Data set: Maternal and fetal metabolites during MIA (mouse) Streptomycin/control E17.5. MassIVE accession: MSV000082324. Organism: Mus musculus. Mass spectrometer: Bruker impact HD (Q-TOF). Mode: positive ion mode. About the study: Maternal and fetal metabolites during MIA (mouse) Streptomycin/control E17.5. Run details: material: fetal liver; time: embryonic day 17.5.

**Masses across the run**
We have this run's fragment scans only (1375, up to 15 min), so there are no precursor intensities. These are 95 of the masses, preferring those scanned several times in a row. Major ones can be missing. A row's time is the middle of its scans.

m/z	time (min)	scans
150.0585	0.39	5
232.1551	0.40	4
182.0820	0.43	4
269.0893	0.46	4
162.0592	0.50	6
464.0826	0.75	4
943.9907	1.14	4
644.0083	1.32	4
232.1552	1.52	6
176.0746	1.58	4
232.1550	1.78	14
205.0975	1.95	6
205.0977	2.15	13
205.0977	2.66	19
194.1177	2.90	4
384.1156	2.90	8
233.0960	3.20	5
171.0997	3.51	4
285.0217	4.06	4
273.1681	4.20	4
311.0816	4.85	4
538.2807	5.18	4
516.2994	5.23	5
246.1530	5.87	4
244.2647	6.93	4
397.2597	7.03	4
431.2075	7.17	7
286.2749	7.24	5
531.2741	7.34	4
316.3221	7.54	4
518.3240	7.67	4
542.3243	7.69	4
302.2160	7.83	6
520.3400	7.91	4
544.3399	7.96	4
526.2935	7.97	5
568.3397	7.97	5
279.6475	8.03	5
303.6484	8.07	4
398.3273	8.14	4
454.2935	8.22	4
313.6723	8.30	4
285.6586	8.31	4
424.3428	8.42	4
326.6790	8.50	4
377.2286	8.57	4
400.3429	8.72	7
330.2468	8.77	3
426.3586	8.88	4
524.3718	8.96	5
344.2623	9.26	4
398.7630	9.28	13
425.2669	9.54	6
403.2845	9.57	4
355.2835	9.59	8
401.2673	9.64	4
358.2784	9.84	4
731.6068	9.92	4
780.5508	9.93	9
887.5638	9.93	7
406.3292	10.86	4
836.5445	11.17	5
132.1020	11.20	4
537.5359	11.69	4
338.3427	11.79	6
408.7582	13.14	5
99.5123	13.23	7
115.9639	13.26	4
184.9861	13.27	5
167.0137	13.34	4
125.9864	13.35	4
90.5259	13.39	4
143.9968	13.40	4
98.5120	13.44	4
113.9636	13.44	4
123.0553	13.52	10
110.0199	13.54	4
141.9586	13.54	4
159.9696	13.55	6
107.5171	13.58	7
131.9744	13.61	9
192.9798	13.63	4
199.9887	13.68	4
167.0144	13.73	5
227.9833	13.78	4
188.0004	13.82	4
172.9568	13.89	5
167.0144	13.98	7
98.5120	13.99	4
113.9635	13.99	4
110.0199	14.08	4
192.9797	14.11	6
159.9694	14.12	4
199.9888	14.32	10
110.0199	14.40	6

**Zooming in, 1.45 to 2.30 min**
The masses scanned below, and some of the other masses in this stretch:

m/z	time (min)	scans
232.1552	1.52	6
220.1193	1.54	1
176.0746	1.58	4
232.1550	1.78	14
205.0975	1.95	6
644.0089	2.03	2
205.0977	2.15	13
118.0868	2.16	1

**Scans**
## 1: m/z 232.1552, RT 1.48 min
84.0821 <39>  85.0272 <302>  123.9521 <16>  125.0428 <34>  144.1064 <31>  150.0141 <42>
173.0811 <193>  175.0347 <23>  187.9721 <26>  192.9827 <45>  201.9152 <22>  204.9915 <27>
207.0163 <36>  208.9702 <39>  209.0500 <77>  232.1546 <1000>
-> Composition C11H22NO4+; not identified further. (p = 0.99).
Assigned peaks: m/z 232.1546 C11H22NO4+ (precursor); m/z 173.0811 C8H13O4+; m/z 85.0272 C4H5O2+; m/z 84.0821 C5H10N+

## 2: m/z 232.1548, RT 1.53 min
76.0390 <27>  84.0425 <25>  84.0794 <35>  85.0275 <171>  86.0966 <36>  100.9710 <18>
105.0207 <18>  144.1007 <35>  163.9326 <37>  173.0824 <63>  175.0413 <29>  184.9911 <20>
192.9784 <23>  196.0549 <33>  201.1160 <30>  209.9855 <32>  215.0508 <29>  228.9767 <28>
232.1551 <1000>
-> acylcarnitine; CAR 4:0; C11H21NO4; [M+H]+.
Assigned peaks: m/z 232.1551 C11H22NO4+ (precursor); m/z 144.1007 C7H14NO2+; m/z 86.0966 C5H12N+; m/z 85.0275 C4H5O2+; m/z 84.0794 C5H10N+; m/z 76.0390 C2H6NO2+

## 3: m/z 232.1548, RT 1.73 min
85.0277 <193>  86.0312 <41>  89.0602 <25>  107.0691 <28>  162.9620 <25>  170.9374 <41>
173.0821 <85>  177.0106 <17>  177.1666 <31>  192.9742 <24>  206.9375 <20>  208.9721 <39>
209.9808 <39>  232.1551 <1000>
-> Composition C11H22NO4+; not identified further. (p = 0.98).
Assigned peaks: m/z 232.1551 C11H22NO4+ (precursor); m/z 173.0821 C8H13O4+; m/z 107.0691 C4H11O3+; m/z 89.0602 C4H9O2+; m/z 85.0277 C4H5O2+

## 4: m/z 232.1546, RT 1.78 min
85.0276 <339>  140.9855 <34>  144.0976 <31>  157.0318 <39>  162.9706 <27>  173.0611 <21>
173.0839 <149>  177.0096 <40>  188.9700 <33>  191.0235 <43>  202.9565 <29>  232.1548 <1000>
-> Composition C11H22NO4+; not identified further. (p = 0.99).
Assigned peaks: m/z 232.1548 C11H22NO4+ (precursor); m/z 85.0276 C4H5O2+

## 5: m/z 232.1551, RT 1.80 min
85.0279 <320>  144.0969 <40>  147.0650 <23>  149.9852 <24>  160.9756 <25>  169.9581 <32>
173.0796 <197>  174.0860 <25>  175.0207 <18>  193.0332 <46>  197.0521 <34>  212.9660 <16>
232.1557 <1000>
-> Composition C11H22NO4+; not identified further. (p = 1.00). Class: Fatty Acyls.
Assigned peaks: m/z 232.1557 C11H22NO4+ (precursor); m/z 173.0796 C8H13O4+; m/z 147.0650 C6H11O4+; m/z 85.0279 C4H5O2+

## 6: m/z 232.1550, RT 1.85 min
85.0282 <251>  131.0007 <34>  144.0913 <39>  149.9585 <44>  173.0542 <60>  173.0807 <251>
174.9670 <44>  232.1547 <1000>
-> Composition C11H22NO4+; not identified further. (p = 1.00).
Assigned peaks: m/z 232.1547 C11H22NO4+ (precursor); m/z 173.0807 C8H13O4+; m/z 85.0282 C4H5O2+

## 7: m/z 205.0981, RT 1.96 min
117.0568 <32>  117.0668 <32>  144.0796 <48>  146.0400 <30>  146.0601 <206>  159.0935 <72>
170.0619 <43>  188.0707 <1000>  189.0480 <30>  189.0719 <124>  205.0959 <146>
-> [M+H]+, C11H12N2O2, c12ccccc1c(CC(N)C(=O)O)c[nH]2, Tryptophan [level 2] The spectrum does not separate it from O=C(O)CNCc1c[nH]c2ccccc12.
Assigned peaks: m/z 205.0959 C11H13N2O2+ (precursor); m/z 188.0707 C11H10NO2+; m/z 146.0601 C9H8NO+; m/z 144.0796 C10H10N+

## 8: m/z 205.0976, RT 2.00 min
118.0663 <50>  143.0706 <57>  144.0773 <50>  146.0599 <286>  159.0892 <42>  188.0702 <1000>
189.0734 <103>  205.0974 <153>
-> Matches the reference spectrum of Tryptophan. Formula C11H12N2O2, ion [M+H]+, structure NC(Cc1c[nH]c2ccccc12)C(=O)O. The spectrum does not separate it from O=C(O)CNCc1c[nH]c2ccccc12.
Assigned peaks: m/z 205.0974 C11H13N2O2+ (precursor); m/z 188.0702 C11H10NO2+; m/z 146.0599 C9H8NO+; m/z 118.0663 C8H8N+

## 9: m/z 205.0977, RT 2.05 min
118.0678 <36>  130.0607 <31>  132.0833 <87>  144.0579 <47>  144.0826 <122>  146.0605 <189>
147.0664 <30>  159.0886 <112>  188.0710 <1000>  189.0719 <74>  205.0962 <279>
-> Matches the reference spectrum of Tryptophan. Formula C11H12N2O2, ion [M+H]+, structure NC(Cc1c[nH]c2ccccc12)C(=O)O. Alternative with the same formula: O=C(O)CNCc1c[nH]c2ccccc12.
Assigned peaks: m/z 205.0962 C11H13N2O2+ (precursor); m/z 188.0710 C11H10NO2+; m/z 146.0605 C9H8NO+

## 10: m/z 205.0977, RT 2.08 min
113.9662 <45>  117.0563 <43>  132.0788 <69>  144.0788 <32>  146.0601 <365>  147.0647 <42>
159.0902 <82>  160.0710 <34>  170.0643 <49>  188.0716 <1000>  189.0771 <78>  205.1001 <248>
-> C11H12N2O2, seen as [M+H]+. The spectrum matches Tryptophan, NC(Cc1c[nH]c2ccccc12)C(=O)O (MSI level 2). The spectrum does not separate it from O=C(O)CNCc1c[nH]c2ccccc12.
Assigned peaks: m/z 188.0716 C11H10NO2+; m/z 159.0902 C10H11N2+; m/z 146.0601 C9H8NO+

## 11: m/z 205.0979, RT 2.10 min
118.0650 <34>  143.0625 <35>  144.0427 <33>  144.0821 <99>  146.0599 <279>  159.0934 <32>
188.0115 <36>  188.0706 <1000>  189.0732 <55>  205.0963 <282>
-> [M+H]+ of Tryptophan (C11H12N2O2); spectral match. NC(Cc1c[nH]c2ccccc12)C(=O)O The spectrum does not separate it from O=C(O)CNCc1c[nH]c2ccccc12.
Assigned peaks: m/z 205.0963 C11H13N2O2+ (precursor); m/z 188.0706 C11H10NO2+; m/z 146.0599 C9H8NO+; m/z 144.0821 C10H10N+; m/z 118.0650 C8H8N+

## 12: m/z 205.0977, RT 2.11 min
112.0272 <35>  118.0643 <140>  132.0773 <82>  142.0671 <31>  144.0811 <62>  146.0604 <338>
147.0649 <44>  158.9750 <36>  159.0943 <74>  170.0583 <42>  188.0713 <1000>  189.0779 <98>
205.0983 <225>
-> Level 2: Tryptophan | C11H12N2O2 | [M+H]+ | NC(Cc1c[nH]c2ccccc12)C(=O)O The spectrum does not separate it from O=C(O)CNCc1c[nH]c2ccccc12.
Assigned peaks: m/z 205.0983 C11H13N2O2+ (precursor); m/z 188.0713 C11H10NO2+; m/z 146.0604 C9H8NO+; m/z 144.0811 C10H10N+; m/z 118.0643 C8H8N+

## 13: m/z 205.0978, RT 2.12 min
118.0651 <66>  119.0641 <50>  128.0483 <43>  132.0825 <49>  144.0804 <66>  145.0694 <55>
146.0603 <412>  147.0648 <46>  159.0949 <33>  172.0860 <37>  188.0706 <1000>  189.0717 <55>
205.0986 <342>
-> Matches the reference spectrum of Tryptophan. Formula C11H12N2O2, ion [M+H]+, structure NC(Cc1c[nH]c2ccccc12)C(=O)O. Ambiguous: O=C(O)CNCc1c[nH]c2ccccc12 fits too.
Assigned peaks: m/z 205.0986 C11H13N2O2+ (precursor); m/z 188.0706 C11H10NO2+; m/z 146.0603 C9H8NO+; m/z 144.0804 C10H10N+; m/z 118.0651 C8H8N+

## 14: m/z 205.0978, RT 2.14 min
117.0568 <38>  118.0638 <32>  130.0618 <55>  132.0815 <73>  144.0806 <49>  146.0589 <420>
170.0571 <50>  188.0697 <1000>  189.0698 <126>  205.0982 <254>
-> [M+H]+ of Tryptophan (C11H12N2O2); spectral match. O=C(O)C(N)Cc1c[nH]c2ccccc12 Ambiguous: O=C(O)CNCc1c[nH]c2ccccc12 fits too.
Assigned peaks: m/z 205.0982 C11H13N2O2+ (precursor); m/z 188.0697 C11H10NO2+; m/z 146.0589 C9H8NO+; m/z 144.0806 C10H10N+

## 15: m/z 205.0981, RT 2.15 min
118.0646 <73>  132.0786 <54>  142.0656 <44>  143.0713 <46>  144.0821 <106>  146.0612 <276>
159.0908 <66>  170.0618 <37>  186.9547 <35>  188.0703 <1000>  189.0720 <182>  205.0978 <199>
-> Neutral formula C11H12N2O2 ([M+H]+); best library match Tryptophan, SMILES NC(Cc1c[nH]c2ccccc12)C(=O)O. The spectrum does not separate it from O=C(O)CNCc1c[nH]c2ccccc12.
Assigned peaks: m/z 205.0978 C11H13N2O2+ (precursor); m/z 188.0703 C11H10NO2+; m/z 159.0908 C10H11N2+; m/z 146.0612 C9H8NO+; m/z 142.0656 C10H8N+; m/z 118.0646 C8H8N+

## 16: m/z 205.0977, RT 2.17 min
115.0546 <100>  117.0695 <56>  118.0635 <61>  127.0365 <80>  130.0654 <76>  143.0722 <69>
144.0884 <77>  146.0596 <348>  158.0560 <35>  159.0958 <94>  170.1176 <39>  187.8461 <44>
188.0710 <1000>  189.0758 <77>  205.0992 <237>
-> Formula C11H12N2O2, ion [M+H]+. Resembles Tryptophan (NC(Cc1c[nH]c2ccccc12)C(=O)O) but not peak for peak; possibly an isomer. The isomer O=C(O)CNCc1c[nH]c2ccccc12 fits about as well.
Assigned peaks: m/z 205.0992 C11H13N2O2+ (precursor); m/z 188.0710 C11H10NO2+; m/z 146.0596 C9H8NO+

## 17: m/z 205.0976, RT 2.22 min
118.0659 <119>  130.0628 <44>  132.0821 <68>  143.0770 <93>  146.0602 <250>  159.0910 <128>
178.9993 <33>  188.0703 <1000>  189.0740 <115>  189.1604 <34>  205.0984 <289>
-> [M+H]+ of Tryptophan (C11H12N2O2); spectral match. NC(Cc1c[nH]c2ccccc12)C(=O)O Ambiguous: O=C(O)CNCc1c[nH]c2ccccc12 fits too.
Assigned peaks: m/z 205.0984 C11H13N2O2+ (precursor); m/z 188.0703 C11H10NO2+; m/z 159.0910 C10H11N2+; m/z 146.0602 C9H8NO+; m/z 118.0659 C8H8N+

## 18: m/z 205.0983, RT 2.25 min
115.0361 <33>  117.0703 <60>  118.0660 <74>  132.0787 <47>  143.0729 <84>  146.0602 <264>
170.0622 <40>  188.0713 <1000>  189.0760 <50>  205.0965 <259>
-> [M+H]+, C11H12N2O2, NC(Cc1c[nH]c2ccccc12)C(=O)O, Tryptophan [level 2] Alternative with the same formula: O=C(O)CNCc1c[nH]c2ccccc12.
Assigned peaks: m/z 205.0965 C11H13N2O2+ (precursor); m/z 188.0713 C11H10NO2+; m/z 146.0602 C9H8NO+; m/z 118.0660 C8H8N+

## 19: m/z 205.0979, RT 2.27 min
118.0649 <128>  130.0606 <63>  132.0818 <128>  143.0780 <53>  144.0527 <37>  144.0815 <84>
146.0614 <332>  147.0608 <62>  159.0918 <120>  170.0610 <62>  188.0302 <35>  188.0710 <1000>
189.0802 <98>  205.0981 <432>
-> Level 2: Tryptophan | C11H12N2O2 | [M+H]+ | c1(CC(N)C(=O)O)c[nH]c2ccccc12 Ambiguous: O=C(O)CNCc1c[nH]c2ccccc12 fits too.
Assigned peaks: m/z 205.0981 C11H13N2O2+ (precursor); m/z 188.0710 C11H10NO2+; m/z 170.0610 C11H8NO+; m/z 159.0918 C10H11N2+; m/z 144.0815 C10H10N+; m/z 132.0818 C9H10N+; m/z 118.0649 C8H8N+

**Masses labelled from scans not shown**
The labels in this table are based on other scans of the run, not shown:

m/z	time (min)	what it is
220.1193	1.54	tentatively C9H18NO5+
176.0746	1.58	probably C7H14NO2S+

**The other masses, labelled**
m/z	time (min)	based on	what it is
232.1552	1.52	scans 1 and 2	CAR 4:0, C11H21NO4 [M+H]+
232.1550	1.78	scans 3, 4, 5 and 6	C11H22NO4+
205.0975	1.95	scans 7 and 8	putatively Tryptophan or an isomer, C11H12N2O2 [M+H]+
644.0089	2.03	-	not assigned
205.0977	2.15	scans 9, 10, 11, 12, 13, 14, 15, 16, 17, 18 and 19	putatively Tryptophan or an isomer, C11H12N2O2 [M+H]+
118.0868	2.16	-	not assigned